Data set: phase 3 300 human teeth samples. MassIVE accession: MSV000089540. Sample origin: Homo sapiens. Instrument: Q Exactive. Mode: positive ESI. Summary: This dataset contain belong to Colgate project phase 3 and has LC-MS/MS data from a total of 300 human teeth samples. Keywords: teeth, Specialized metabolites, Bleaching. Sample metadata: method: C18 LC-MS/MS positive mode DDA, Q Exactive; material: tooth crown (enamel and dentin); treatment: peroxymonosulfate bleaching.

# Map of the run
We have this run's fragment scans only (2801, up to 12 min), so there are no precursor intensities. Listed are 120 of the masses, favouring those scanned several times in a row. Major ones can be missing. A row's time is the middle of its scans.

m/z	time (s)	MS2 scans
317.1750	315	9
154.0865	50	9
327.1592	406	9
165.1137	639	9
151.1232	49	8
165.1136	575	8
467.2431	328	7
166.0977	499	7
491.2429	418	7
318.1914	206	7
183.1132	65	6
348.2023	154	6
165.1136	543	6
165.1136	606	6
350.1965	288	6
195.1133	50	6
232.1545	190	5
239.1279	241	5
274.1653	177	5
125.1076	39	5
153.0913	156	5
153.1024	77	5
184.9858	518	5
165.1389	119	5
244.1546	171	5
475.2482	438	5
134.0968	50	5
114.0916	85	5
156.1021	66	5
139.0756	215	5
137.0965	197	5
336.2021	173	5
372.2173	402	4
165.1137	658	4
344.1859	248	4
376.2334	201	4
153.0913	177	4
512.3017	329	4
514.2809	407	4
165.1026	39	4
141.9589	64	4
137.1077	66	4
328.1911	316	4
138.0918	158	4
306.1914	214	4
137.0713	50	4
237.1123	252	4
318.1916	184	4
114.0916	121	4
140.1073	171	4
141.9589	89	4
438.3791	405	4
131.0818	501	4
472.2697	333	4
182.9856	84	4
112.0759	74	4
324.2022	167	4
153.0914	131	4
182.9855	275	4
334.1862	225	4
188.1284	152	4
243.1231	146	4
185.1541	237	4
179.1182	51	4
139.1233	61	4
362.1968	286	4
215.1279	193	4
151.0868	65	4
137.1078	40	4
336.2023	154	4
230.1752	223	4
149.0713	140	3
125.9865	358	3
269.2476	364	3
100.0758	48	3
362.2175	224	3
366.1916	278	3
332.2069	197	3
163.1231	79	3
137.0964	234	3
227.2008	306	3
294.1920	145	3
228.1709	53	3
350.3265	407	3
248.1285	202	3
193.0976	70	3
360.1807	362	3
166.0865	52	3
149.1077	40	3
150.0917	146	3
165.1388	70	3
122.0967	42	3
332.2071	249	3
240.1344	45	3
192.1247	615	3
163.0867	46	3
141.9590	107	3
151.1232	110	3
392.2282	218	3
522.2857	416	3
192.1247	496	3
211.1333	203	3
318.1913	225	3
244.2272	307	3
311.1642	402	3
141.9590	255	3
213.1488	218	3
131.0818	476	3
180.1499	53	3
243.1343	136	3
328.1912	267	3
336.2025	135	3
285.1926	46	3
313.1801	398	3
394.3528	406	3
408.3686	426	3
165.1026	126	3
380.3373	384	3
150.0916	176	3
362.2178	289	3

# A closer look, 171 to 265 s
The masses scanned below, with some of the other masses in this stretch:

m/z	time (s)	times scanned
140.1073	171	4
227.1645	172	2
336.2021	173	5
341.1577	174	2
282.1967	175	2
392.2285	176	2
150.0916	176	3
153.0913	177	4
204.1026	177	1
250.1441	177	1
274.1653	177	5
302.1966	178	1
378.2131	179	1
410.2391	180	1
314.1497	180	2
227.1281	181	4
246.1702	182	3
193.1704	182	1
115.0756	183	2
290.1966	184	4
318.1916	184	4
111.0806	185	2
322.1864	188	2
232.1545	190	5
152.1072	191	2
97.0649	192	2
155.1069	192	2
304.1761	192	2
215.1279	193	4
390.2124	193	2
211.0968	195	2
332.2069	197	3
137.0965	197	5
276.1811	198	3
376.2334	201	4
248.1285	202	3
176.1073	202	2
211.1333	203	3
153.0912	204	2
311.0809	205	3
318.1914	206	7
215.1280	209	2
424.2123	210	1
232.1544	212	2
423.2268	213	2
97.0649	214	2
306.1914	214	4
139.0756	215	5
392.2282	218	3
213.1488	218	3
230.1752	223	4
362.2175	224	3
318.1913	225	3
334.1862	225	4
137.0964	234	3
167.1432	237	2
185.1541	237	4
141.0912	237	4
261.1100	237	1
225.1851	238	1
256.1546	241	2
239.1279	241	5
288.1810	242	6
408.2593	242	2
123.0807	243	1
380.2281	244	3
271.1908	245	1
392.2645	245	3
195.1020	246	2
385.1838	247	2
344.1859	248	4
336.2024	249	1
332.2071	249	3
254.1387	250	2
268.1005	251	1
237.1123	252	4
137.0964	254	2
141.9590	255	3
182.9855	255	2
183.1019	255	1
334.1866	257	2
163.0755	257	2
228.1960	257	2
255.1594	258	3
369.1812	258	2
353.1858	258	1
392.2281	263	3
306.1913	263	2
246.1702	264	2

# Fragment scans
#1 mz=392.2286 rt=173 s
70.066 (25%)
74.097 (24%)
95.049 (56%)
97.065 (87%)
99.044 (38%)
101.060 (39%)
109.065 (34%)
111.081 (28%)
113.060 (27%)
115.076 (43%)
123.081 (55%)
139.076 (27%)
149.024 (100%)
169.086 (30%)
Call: Composition C18H34NO8+; not identified further.
Peak assignments: 95.049 C6H7O+; 97.065 C6H9O+; 99.044 C5H7O2+; 101.060 C5H9O2+; 109.065 C7H9O+; 111.081 C7H11O+; 113.060 C6H9O2+; 115.076 C6H11O2+; 139.076 C8H11O2+; 149.024 C8H5O3+; 169.086 C9H13O3+

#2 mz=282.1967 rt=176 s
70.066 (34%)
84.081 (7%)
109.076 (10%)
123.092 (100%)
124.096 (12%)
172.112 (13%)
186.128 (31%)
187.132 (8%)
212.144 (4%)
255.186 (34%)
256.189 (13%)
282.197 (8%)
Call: Composition C18H24N3+; not identified further.
Peak assignments: 70.066 C4H8N+; 84.081 C5H10N+; 109.076 C6H9N2+; 172.112 C12H14N+; 186.128 C13H16N+ (C5H8N2 lost); 212.144 C15H18N+ (C3H6N2 lost); 255.186 C17H23N2+ (HCN lost); 282.197 precursor

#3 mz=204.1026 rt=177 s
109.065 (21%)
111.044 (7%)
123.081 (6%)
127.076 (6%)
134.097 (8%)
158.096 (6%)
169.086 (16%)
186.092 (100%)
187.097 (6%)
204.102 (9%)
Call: Likely formula C12H13NO2 ([M+H]+, ion C12H14NO2+).
Peak assignments: 109.065 C7H9O+ (C5H5NO lost); 111.044 C6H7O2+ (C6H7N lost); 127.076 C7H11O2+ (C5H3N lost); 134.097 C9H12N+ (C3H2O2 lost); 158.096 C11H12N+ (CH2O2 lost); 186.092 C12H12NO+ (H2O lost); 204.102 precursor
Structure candidates for C12H13NO2 [M+H]+, most likely first: 3-[(phenylamino)methylidene]pentane-2,4-dione, CC(=O)C(=CNc1ccccc1)C(C)=O (25%); something else (75%)

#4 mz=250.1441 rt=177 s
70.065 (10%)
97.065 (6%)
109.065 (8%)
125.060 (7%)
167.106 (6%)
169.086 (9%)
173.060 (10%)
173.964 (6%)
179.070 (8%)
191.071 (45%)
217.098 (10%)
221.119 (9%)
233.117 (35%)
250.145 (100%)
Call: Composition C14H20NO3+; not identified further.
Peak assignments: 70.065 C4H8N+; 97.065 C6H9O+; 109.065 C7H9O+; 125.060 C7H9O2+; 167.106 C10H15O2+ (C4H5NO lost); 169.086 C9H13O3+ (C5H7N lost); 173.060 C11H9O2+; 179.070 C10H11O3+ (C4H9N lost); 191.071 C11H11O3+ (C3H9N lost); 250.145 precursor

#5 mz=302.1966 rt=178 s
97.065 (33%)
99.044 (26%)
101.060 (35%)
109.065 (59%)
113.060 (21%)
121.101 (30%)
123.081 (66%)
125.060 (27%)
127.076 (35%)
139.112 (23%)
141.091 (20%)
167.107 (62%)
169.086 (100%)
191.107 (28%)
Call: Likely formula C15H24O5 ([M+NH4]+, ion C15H28NO5+).
Peak assignments: 97.065 C6H9O+; 99.044 C5H7O2+; 101.060 C5H9O2+; 109.065 C7H9O+; 113.060 C6H9O2+; 121.101 C9H13+; 125.060 C7H9O2+; 127.076 C7H11O2+; 139.112 C9H15O+; 141.091 C8H13O2+; 167.107 C10H15O2+; 169.086 C9H13O3+; 191.107 C12H15O2+

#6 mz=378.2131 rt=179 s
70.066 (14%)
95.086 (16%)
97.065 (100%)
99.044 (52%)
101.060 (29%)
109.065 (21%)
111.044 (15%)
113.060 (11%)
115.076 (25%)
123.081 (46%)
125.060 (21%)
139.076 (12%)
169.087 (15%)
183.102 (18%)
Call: Composition C17H32NO8+; not identified further.
Peak assignments: 95.086 C7H11+; 97.065 C6H9O+; 99.044 C5H7O2+; 101.060 C5H9O2+; 109.065 C7H9O+; 111.044 C6H7O2+; 113.060 C6H9O2+; 115.076 C6H11O2+; 125.060 C7H9O2+; 139.076 C8H11O2+; 169.087 C9H13O3+; 183.102 C10H15O3+
Structure candidates for C17H28O8 [M+NH4]+, most likely first: C(OCC(COCC1CO1)(COCC1CO1)COCC1CO1)C1CO1 (25%); something else (75%)

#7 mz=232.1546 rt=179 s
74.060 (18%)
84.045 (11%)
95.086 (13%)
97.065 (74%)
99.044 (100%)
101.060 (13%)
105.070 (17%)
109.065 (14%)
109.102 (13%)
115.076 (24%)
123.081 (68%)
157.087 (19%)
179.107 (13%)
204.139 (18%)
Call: Likely formula C11H18O4 ([M+NH4]+, ion C11H22NO4+).
Peak assignments: 95.086 C7H11+; 97.065 C6H9O+; 99.044 C5H7O2+; 101.060 C5H9O2+; 105.070 C8H9+; 109.065 C7H9O+; 109.102 C8H13+; 115.076 C6H11O2+; 157.087 C8H13O3+ (C3H9NO lost); 179.107 C11H15O2+ (2 H2O + NH3 lost)

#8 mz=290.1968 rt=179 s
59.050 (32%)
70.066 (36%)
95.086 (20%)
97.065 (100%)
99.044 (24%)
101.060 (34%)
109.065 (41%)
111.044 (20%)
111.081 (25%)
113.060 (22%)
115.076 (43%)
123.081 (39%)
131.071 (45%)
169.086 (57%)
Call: Composition C14H28NO5+; not identified further.
Peak assignments: 59.050 C3H7O+; 95.086 C7H11+; 97.065 C6H9O+; 99.044 C5H7O2+; 101.060 C5H9O2+; 109.065 C7H9O+; 111.044 C6H7O2+; 111.081 C7H11O+; 113.060 C6H9O2+; 115.076 C6H11O2+; 131.071 C6H11O3+

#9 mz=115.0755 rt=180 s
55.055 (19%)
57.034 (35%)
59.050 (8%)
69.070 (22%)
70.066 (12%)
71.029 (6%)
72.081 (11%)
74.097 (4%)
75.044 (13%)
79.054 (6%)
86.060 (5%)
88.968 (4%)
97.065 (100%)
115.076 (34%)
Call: The ion is best explained as C6H11O2+.
Peak assignments: 55.055 C4H7+ (C2H4O2 lost); 57.034 C3H5O+ (C3H6O lost); 59.050 C3H7O+ (C3H4O lost); 69.070 C5H9+ (CH2O2 lost); 75.044 C3H7O2+ (C3H4 lost); 79.054 C6H7+ (2 H2O lost); 97.065 C6H9O+ (H2O lost); 115.076 precursor

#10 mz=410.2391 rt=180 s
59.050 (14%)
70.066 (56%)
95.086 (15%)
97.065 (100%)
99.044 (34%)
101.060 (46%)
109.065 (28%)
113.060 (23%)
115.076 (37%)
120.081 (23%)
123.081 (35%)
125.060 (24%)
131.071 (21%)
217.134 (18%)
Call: Composition C18H36NO9+; not identified further.
Peak assignments: 59.050 C3H7O+; 95.086 C7H11+; 97.065 C6H9O+; 99.044 C5H7O2+; 101.060 C5H9O2+; 109.065 C7H9O+; 113.060 C6H9O2+; 115.076 C6H11O2+; 125.060 C7H9O2+; 131.071 C6H11O3+

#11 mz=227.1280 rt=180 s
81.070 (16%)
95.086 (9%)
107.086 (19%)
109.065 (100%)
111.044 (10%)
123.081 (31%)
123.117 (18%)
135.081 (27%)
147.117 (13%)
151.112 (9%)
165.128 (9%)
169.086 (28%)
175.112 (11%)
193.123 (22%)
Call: Composition C12H19O4+; not identified further.
Peak assignments: 81.070 C6H9+; 95.086 C7H11+; 107.086 C8H11+; 109.065 C7H9O+; 111.044 C6H7O2+; 123.117 C9H15+; 135.081 C9H11O+ (C3H8O3 lost); 147.117 C11H15+ (CH4O4 lost); 151.112 C10H15O+ (C2H4O3 lost); 165.128 C11H17O+ (CH2O3 lost); 169.086 C9H13O3+ (C3H6O lost)

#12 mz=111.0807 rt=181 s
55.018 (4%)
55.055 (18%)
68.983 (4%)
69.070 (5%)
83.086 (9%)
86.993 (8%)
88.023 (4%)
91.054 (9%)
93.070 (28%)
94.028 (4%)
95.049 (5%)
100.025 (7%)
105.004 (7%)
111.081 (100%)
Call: Composition C7H11O+; not identified further.
Peak assignments: 55.018 C3H3O+ (C4H8 lost); 55.055 C4H7+ (C3H4O lost); 69.070 C5H9+ (C2H2O lost); 83.086 C6H11+ (CO lost); 93.070 C7H9+ (H2O lost); 95.049 C6H7O+ (CH4 lost); 111.081 precursor

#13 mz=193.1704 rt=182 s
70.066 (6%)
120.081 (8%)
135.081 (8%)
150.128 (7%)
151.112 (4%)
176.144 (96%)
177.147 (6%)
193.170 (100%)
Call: Likely formula C12H20N2 ([M+H]+, ion C12H21N2+).
Peak assignments: 70.066 C4H8N+; 120.081 C8H10N+ (C4H11N lost); 150.128 C10H16N+ (C2H5N lost); 176.144 C12H18N+ (NH3 lost); 193.170 precursor

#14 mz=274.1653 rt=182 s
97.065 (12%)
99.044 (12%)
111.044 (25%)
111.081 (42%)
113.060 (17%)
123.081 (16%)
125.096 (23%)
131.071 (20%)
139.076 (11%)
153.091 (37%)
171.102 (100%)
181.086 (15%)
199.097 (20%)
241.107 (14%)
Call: Likely formula C13H20O5 ([M+NH4]+, ion C13H24NO5+).
Peak assignments: 97.065 C6H9O+; 99.044 C5H7O2+; 111.044 C6H7O2+; 111.081 C7H11O+; 113.060 C6H9O2+; 125.096 C8H13O+; 131.071 C6H11O3+; 139.076 C8H11O2+; 153.091 C9H13O2+; 171.102 C9H15O3+; 181.086 C10H13O3+; 199.097 C10H15O4+ (C3H9NO lost)

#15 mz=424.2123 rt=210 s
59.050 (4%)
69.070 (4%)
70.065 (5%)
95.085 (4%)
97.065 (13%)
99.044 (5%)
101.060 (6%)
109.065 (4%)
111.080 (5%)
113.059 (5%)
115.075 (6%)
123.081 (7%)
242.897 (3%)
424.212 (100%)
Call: Ion formula probably C25H30NO5+.
Peak assignments: 59.050 C3H7O+; 69.070 C5H9+; 70.065 C4H8N+; 95.085 C7H11+; 97.065 C6H9O+; 99.044 C5H7O2+; 101.060 C5H9O2+; 109.065 C7H9O+; 111.080 C7H11O+; 113.059 C6H9O2+; 115.075 C6H11O2+; 424.212 precursor

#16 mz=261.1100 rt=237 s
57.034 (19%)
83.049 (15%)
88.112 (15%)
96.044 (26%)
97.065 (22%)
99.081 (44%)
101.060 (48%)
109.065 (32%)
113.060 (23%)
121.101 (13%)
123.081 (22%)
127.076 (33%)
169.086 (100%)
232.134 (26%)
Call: Likely formula C13H18O4 ([M+Na]+, ion C13H18NaO4+). This scan alone may not settle the call.
Peak assignments: 57.034 C3H5O+; 83.049 C5H7O+; 97.065 C6H9O+; 99.081 C6H11O+; 101.060 C5H9O2+; 109.065 C7H9O+; 113.060 C6H9O2+; 121.101 C9H13+; 127.076 C7H11O2+; 169.086 C9H13O3+ (C4H5NaO lost)

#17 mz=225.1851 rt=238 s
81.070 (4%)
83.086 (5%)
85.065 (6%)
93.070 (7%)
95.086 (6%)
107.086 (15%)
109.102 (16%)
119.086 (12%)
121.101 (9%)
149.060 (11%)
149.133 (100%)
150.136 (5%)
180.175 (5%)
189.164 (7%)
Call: Likely formula C14H24O2 ([M+H]+, ion C14H25O2+).
Peak assignments: 81.070 C6H9+; 83.086 C6H11+; 85.065 C5H9O+; 93.070 C7H9+; 95.086 C7H11+; 107.086 C8H11+; 109.102 C8H13+; 119.086 C9H11+; 121.101 C9H13+; 149.133 C11H17+ (C3H8O2 lost); 189.164 C14H21+ (2 H2O lost)

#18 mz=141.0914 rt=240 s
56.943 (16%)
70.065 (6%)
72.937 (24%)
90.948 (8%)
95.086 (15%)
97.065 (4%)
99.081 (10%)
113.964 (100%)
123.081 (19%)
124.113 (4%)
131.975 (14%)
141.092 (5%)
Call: Likely formula C8H12O2 ([M+H]+, ion C8H13O2+). Much of the strong signal is not assigned to this ion.

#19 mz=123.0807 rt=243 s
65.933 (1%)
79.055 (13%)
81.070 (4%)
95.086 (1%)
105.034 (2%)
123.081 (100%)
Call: Likely formula C8H10O ([M+H]+, ion C8H11O+).
Peak assignments: 79.055 C6H7+ (C2H4O lost); 81.070 C6H9+ (C2H2O lost); 95.086 C7H11+ (CO lost)

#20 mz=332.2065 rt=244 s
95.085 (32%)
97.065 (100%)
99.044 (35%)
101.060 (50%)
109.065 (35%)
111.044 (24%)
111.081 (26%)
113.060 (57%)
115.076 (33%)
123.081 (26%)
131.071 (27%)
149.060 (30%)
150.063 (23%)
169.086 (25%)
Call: Likely formula C16H26O6 ([M+NH4]+, ion C16H30NO6+).
Peak assignments: 95.085 C7H11+; 97.065 C6H9O+; 99.044 C5H7O2+; 101.060 C5H9O2+; 109.065 C7H9O+; 111.044 C6H7O2+; 111.081 C7H11O+; 113.060 C6H9O2+; 115.076 C6H11O2+; 131.071 C6H11O3+; 149.060 C9H9O2+; 169.086 C9H13O3+

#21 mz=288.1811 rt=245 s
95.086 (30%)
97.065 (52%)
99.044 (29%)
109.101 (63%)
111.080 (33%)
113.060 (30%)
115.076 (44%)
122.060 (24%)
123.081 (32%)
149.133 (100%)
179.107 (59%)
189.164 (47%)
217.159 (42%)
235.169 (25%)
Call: Ion formula probably C14H26NO5+.
Peak assignments: 95.086 C7H11+; 97.065 C6H9O+; 99.044 C5H7O2+; 109.101 C8H13+; 111.080 C7H11O+; 113.060 C6H9O2+; 115.076 C6H11O2+; 149.133 C11H17+; 179.107 C11H15O2+

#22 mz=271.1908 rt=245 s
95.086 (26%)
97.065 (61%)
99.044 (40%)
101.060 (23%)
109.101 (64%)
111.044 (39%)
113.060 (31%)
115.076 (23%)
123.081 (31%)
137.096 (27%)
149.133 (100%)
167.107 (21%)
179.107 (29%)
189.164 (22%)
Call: Likely formula C15H26O4 ([M+H]+, ion C15H27O4+).
Peak assignments: 95.086 C7H11+; 97.065 C6H9O+; 99.044 C5H7O2+; 101.060 C5H9O2+; 109.101 C8H13+; 111.044 C6H7O2+; 113.060 C6H9O2+; 115.076 C6H11O2+; 137.096 C9H13O+; 149.133 C11H17+; 167.107 C10H15O2+; 189.164 C14H21+

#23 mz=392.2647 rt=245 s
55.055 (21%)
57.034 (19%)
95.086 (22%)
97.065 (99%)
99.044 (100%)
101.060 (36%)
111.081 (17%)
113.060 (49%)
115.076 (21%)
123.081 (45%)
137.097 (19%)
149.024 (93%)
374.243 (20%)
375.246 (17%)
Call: Likely formula C19H34O7 ([M+NH4]+, ion C19H38NO7+).
Peak assignments: 55.055 C4H7+; 57.034 C3H5O+; 95.086 C7H11+; 97.065 C6H9O+; 99.044 C5H7O2+; 101.060 C5H9O2+; 111.081 C7H11O+; 113.060 C6H9O2+; 115.076 C6H11O2+; 137.097 C9H13O+; 149.024 C8H5O3+

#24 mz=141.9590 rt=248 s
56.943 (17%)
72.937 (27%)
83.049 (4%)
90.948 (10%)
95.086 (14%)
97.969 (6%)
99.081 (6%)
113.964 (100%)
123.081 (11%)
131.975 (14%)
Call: Probably not a sample metabolite as such: iron adduct ion, FeC3H4NO2+.

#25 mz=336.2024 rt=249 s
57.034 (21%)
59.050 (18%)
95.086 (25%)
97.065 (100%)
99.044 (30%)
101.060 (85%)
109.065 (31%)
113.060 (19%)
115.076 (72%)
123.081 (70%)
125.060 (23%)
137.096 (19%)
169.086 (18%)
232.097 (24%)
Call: Likely formula C15H26O7 ([M+NH4]+, ion C15H30NO7+).
Peak assignments: 57.034 C3H5O+; 59.050 C3H7O+; 95.086 C7H11+; 97.065 C6H9O+; 99.044 C5H7O2+; 101.060 C5H9O2+; 109.065 C7H9O+; 113.060 C6H9O2+; 115.076 C6H11O2+; 125.060 C7H9O2+; 137.096 C9H13O+; 169.086 C9H13O3+

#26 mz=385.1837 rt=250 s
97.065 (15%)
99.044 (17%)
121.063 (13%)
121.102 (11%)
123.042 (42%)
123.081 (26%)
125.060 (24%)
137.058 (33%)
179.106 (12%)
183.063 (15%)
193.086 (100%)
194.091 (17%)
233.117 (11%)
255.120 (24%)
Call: Ion formula probably C17H30NaO8+. Another ion of the same compound would help confirm this.
Peak assignments: 97.065 C6H9O+; 99.044 C5H7O2+; 121.063 C6H10NaO+; 121.102 C9H13+; 123.042 C5H8NaO2+; 125.060 C7H9O2+; 137.058 C6H10NaO2+; 179.106 C11H15O2+; 183.063 C7H12NaO4+; 193.086 C11H13O3+; 233.117 C14H17O3+; 255.120 C11H20NaO5+

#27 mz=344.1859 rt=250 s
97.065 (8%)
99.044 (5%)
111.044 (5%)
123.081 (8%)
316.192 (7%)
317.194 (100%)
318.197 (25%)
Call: Composition C20H26NO4+; not identified further. This scan alone may not settle the call. Much of the strong signal is not assigned to this ion.

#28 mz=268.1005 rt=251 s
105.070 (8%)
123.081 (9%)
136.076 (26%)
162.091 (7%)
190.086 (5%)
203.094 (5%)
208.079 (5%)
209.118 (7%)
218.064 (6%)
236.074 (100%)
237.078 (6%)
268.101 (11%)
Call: Likely formula C13H17NO3S ([M+H]+, ion C13H18NO3S+).
Peak assignments: 105.070 C8H9+; 136.076 C8H10NO+; 162.091 C10H12NO+; 190.086 C11H12NO2+ (C2H6OS lost); 208.079 C11H14NOS+ (C2H4O2 lost); 209.118 C12H17O3+ (CHNS lost); 218.064 C12H12NOS+; 236.074 C12H14NO2S+ (CH4O lost); 268.101 precursor

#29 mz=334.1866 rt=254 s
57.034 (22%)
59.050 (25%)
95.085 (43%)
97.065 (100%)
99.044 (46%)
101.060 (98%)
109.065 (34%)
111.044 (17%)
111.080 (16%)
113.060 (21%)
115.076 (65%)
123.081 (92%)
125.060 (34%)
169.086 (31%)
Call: Likely formula C15H24O7 ([M+NH4]+, ion C15H28NO7+).
Peak assignments: 57.034 C3H5O+; 59.050 C3H7O+; 95.085 C7H11+; 97.065 C6H9O+; 99.044 C5H7O2+; 101.060 C5H9O2+; 109.065 C7H9O+; 111.044 C6H7O2+; 111.080 C7H11O+; 113.060 C6H9O2+; 115.076 C6H11O2+; 125.060 C7H9O2+; 169.086 C9H13O3+

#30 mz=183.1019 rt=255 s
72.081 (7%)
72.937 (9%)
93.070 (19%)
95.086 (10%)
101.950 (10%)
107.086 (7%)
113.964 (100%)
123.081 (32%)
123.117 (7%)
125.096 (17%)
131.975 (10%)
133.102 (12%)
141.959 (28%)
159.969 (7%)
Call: Likely formula C10H14O3 ([M+H]+, ion C10H15O3+). Much of the strong signal is not assigned to this ion.

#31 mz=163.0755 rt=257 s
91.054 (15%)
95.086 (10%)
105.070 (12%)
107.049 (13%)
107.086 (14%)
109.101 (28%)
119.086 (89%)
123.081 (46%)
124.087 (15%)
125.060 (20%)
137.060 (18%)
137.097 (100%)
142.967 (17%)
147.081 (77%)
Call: Composition C10H11O2+; not identified further.
Peak assignments: 91.054 C7H7+ (C3H4O2 lost); 105.070 C8H9+ (C2H2O2 lost); 107.049 C7H7O+ (C3H4O lost); 107.086 C8H11+ (C2O2 lost); 119.086 C9H11+ (CO2 lost); 125.060 C7H9O2+ (C3H2 lost); 137.060 C8H9O2+ (C2H2 lost)

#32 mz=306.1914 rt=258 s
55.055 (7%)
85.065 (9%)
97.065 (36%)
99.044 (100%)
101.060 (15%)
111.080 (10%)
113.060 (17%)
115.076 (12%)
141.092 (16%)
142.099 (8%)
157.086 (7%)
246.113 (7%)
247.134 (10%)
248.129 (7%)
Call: Likely formula C14H24O6 ([M+NH4]+, ion C14H28NO6+).
Peak assignments: 55.055 C4H7+; 85.065 C5H9O+; 97.065 C6H9O+; 99.044 C5H7O2+; 101.060 C5H9O2+; 111.080 C7H11O+; 113.060 C6H9O2+; 115.076 C6H11O2+; 141.092 C8H13O2+; 157.086 C8H13O3+

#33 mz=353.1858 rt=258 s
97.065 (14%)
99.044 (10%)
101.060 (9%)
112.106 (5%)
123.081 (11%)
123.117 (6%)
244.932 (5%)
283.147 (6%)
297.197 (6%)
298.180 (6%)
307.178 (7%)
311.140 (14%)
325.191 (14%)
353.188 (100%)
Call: Ion formula probably C21H25N2O3+.
Peak assignments: 97.065 C6H9O+; 99.044 C5H7O2+; 101.060 C5H9O2+; 123.117 C9H15+; 297.197 C19H25N2O+ (C2O2 lost); 298.180 C19H24NO2+ (C2HNO lost); 311.140 C18H19N2O3+ (C3H6 lost); 325.191 C20H25N2O2+ (CO lost); 353.188 precursor

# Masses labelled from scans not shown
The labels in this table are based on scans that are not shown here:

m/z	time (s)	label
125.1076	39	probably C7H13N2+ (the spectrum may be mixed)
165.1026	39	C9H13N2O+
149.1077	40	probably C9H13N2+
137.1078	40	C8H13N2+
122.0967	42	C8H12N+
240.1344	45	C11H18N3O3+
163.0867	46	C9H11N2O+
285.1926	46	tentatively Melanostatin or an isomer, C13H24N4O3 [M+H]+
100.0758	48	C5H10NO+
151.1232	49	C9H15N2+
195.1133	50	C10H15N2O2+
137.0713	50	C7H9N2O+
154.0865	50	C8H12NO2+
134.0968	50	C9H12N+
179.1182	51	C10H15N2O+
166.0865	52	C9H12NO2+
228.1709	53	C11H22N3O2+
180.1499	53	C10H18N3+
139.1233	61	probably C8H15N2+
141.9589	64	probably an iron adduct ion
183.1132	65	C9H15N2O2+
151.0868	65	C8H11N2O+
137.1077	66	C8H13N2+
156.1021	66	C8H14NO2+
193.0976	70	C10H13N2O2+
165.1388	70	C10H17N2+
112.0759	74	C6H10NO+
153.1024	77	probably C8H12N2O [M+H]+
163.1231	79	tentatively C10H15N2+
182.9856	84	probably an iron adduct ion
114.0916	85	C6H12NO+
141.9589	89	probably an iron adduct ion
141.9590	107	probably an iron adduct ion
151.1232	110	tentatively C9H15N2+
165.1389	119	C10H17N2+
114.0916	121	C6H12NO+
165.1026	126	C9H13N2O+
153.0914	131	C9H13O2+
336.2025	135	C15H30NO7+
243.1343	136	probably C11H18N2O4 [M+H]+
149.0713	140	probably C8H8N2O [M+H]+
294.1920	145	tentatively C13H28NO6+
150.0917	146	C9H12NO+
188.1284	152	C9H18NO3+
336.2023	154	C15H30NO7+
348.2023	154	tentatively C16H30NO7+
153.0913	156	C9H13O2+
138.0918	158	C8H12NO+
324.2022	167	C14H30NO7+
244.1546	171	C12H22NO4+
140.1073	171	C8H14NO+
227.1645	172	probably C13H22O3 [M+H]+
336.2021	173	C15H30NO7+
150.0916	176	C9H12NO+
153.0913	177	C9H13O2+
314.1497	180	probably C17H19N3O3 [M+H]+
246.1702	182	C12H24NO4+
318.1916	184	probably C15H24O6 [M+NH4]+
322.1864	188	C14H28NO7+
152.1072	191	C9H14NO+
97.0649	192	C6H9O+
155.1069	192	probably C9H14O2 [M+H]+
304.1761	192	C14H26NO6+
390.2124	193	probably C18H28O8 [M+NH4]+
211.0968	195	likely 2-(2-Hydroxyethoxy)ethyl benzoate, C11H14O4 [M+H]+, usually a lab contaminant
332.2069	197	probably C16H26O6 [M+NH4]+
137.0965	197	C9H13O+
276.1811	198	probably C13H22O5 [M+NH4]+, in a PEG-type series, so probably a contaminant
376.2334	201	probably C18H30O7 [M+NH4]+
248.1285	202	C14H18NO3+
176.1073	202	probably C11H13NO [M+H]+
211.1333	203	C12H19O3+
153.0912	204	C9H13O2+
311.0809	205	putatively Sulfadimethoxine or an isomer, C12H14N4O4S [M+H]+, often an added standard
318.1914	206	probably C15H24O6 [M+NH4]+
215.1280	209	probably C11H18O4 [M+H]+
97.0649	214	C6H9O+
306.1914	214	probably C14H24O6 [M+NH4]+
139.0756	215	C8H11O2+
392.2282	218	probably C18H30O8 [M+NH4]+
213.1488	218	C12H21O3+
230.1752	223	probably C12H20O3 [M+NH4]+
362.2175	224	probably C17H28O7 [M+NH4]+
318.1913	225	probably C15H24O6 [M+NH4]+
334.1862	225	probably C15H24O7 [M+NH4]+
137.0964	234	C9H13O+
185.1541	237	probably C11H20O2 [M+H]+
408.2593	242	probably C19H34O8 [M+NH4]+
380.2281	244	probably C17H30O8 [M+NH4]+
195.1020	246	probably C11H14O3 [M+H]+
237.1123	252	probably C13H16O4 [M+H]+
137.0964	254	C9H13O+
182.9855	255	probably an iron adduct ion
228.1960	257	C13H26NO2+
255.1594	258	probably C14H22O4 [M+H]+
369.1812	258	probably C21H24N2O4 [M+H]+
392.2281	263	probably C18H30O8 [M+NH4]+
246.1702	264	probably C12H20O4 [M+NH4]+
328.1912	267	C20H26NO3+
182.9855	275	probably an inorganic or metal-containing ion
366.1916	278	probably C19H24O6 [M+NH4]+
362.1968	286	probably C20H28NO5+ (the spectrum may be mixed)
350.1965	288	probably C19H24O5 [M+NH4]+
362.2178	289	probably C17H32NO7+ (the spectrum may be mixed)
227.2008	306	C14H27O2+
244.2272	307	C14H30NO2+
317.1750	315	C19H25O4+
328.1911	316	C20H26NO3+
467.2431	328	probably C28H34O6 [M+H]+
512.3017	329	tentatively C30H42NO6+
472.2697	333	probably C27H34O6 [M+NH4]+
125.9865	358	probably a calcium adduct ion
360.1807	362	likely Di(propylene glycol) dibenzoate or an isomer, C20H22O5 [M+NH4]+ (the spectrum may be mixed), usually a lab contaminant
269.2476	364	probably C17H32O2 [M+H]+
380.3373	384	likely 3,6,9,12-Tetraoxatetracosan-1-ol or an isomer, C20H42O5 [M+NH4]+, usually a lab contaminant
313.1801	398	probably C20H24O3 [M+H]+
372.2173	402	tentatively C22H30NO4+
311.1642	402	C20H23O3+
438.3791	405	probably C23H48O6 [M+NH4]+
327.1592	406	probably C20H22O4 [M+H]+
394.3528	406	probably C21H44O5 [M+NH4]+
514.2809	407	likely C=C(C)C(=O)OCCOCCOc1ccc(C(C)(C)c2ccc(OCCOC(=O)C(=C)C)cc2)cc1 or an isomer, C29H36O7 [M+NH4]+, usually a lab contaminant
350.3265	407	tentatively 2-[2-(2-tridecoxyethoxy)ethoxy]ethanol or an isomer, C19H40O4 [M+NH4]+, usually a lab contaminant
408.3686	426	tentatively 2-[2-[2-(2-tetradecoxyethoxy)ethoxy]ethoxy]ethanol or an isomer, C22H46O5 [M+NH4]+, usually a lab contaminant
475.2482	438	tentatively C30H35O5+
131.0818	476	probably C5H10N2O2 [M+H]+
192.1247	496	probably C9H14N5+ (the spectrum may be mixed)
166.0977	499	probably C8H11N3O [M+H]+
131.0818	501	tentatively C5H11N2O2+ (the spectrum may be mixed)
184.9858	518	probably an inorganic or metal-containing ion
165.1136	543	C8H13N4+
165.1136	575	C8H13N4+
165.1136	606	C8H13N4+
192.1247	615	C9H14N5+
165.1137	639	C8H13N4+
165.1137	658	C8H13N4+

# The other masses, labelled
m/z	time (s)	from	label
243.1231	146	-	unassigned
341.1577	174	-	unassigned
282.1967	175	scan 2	C18H24N3+
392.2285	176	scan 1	C18H34NO8+
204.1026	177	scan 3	probably C12H13NO2 [M+H]+
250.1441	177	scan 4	C14H20NO3+
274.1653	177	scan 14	probably C13H20O5 [M+NH4]+
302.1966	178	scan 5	probably C15H24O5 [M+NH4]+
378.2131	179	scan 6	C17H32NO8+
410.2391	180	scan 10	C18H36NO9+
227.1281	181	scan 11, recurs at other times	C12H19O4+ (perhaps background, or a peak's tail)
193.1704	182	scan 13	probably C12H20N2 [M+H]+
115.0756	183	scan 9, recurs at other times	C6H11O2+ (perhaps background, or a peak's tail)
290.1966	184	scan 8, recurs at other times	C14H28NO5+ (perhaps background, or a peak's tail)
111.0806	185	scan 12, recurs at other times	C7H11O+ (perhaps background, or a peak's tail)
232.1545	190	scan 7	probably C11H18O4 [M+NH4]+, in a PEG-type series, so probably a contaminant
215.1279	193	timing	probably [M+H]+ of the molecule that gives 232.1545 (C11H18O4), in a PEG-type series, so probably a contaminant
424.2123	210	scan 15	tentatively C25H30NO5+
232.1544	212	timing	probably [M+NH4]+ of the molecule that gives 215.1280 (C11H18O4)
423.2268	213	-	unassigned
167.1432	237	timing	probably [M+H-H2O]+ of the molecule that gives 185.1541 (C11H20O2)
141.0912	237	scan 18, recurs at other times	probably C8H12O2 [M+H]+ (the spectrum may be mixed) (perhaps background, or a peak's tail)
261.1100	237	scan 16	probably C13H18O4 [M+Na]+
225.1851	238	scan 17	probably C14H24O2 [M+H]+
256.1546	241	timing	probably [M+NH4]+ of the molecule that gives 261.1100 (C13H18O4)
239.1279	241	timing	probably [M+H]+ of the molecule that gives 261.1100 (C13H18O4)
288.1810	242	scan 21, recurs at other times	tentatively C14H26NO5+ (perhaps background, or a peak's tail)
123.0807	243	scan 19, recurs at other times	probably C8H10O [M+H]+ (perhaps background, or a peak's tail)
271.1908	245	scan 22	probably C15H26O4 [M+H]+
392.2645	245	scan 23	probably C19H34O7 [M+NH4]+
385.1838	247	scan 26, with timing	probably [M+Na]+ of the molecule that gives 380.2281 (C17H30O8)
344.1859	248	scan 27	probably C20H26NO4+ (the spectrum may be mixed)
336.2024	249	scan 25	probably C15H26O7 [M+NH4]+
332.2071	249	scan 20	probably C16H26O6 [M+NH4]+
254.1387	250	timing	probably [M+NH4]+ of the molecule that gives 237.1123 (C13H16O4)
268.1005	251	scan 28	probably C13H17NO3S [M+H]+
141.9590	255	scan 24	probably an iron adduct ion
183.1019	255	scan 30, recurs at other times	probably C10H14O3 [M+H]+ (the spectrum may be mixed) (perhaps background, or a peak's tail)
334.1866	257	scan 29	probably C15H24O7 [M+NH4]+
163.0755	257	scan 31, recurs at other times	C10H11O2+ (perhaps background, or a peak's tail)
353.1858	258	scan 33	tentatively C21H25N2O3+
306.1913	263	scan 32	probably C14H24O6 [M+NH4]+
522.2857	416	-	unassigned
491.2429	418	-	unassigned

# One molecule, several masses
- At 190 s, 2 masses probably come from one molecule, C11H18O4, in a PEG-type series, so probably a contaminant: 232.1545 [M+NH4]+ and 215.1279 [M+H]+.
- At 209 s, 2 masses probably come from one molecule, C11H18O4: 215.1280 [M+H]+ and 232.1544 [M+NH4]+.
- At 237 s, 2 masses probably come from one molecule, C11H20O2: 185.1541 [M+H]+ and 167.1432 [M+H-H2O]+.
- At 237 s, 3 masses probably come from one molecule, C13H18O4: 261.1100 [M+Na]+, 239.1279 [M+H]+ and 256.1546 [M+NH4]+.
- At 244 s, 2 masses probably come from one molecule, C17H30O8: 380.2281 [M+NH4]+ and 385.1838 [M+Na]+.
- At 252 s, 2 masses probably come from one molecule, C13H16O4: 237.1123 [M+H]+ and 254.1387 [M+NH4]+.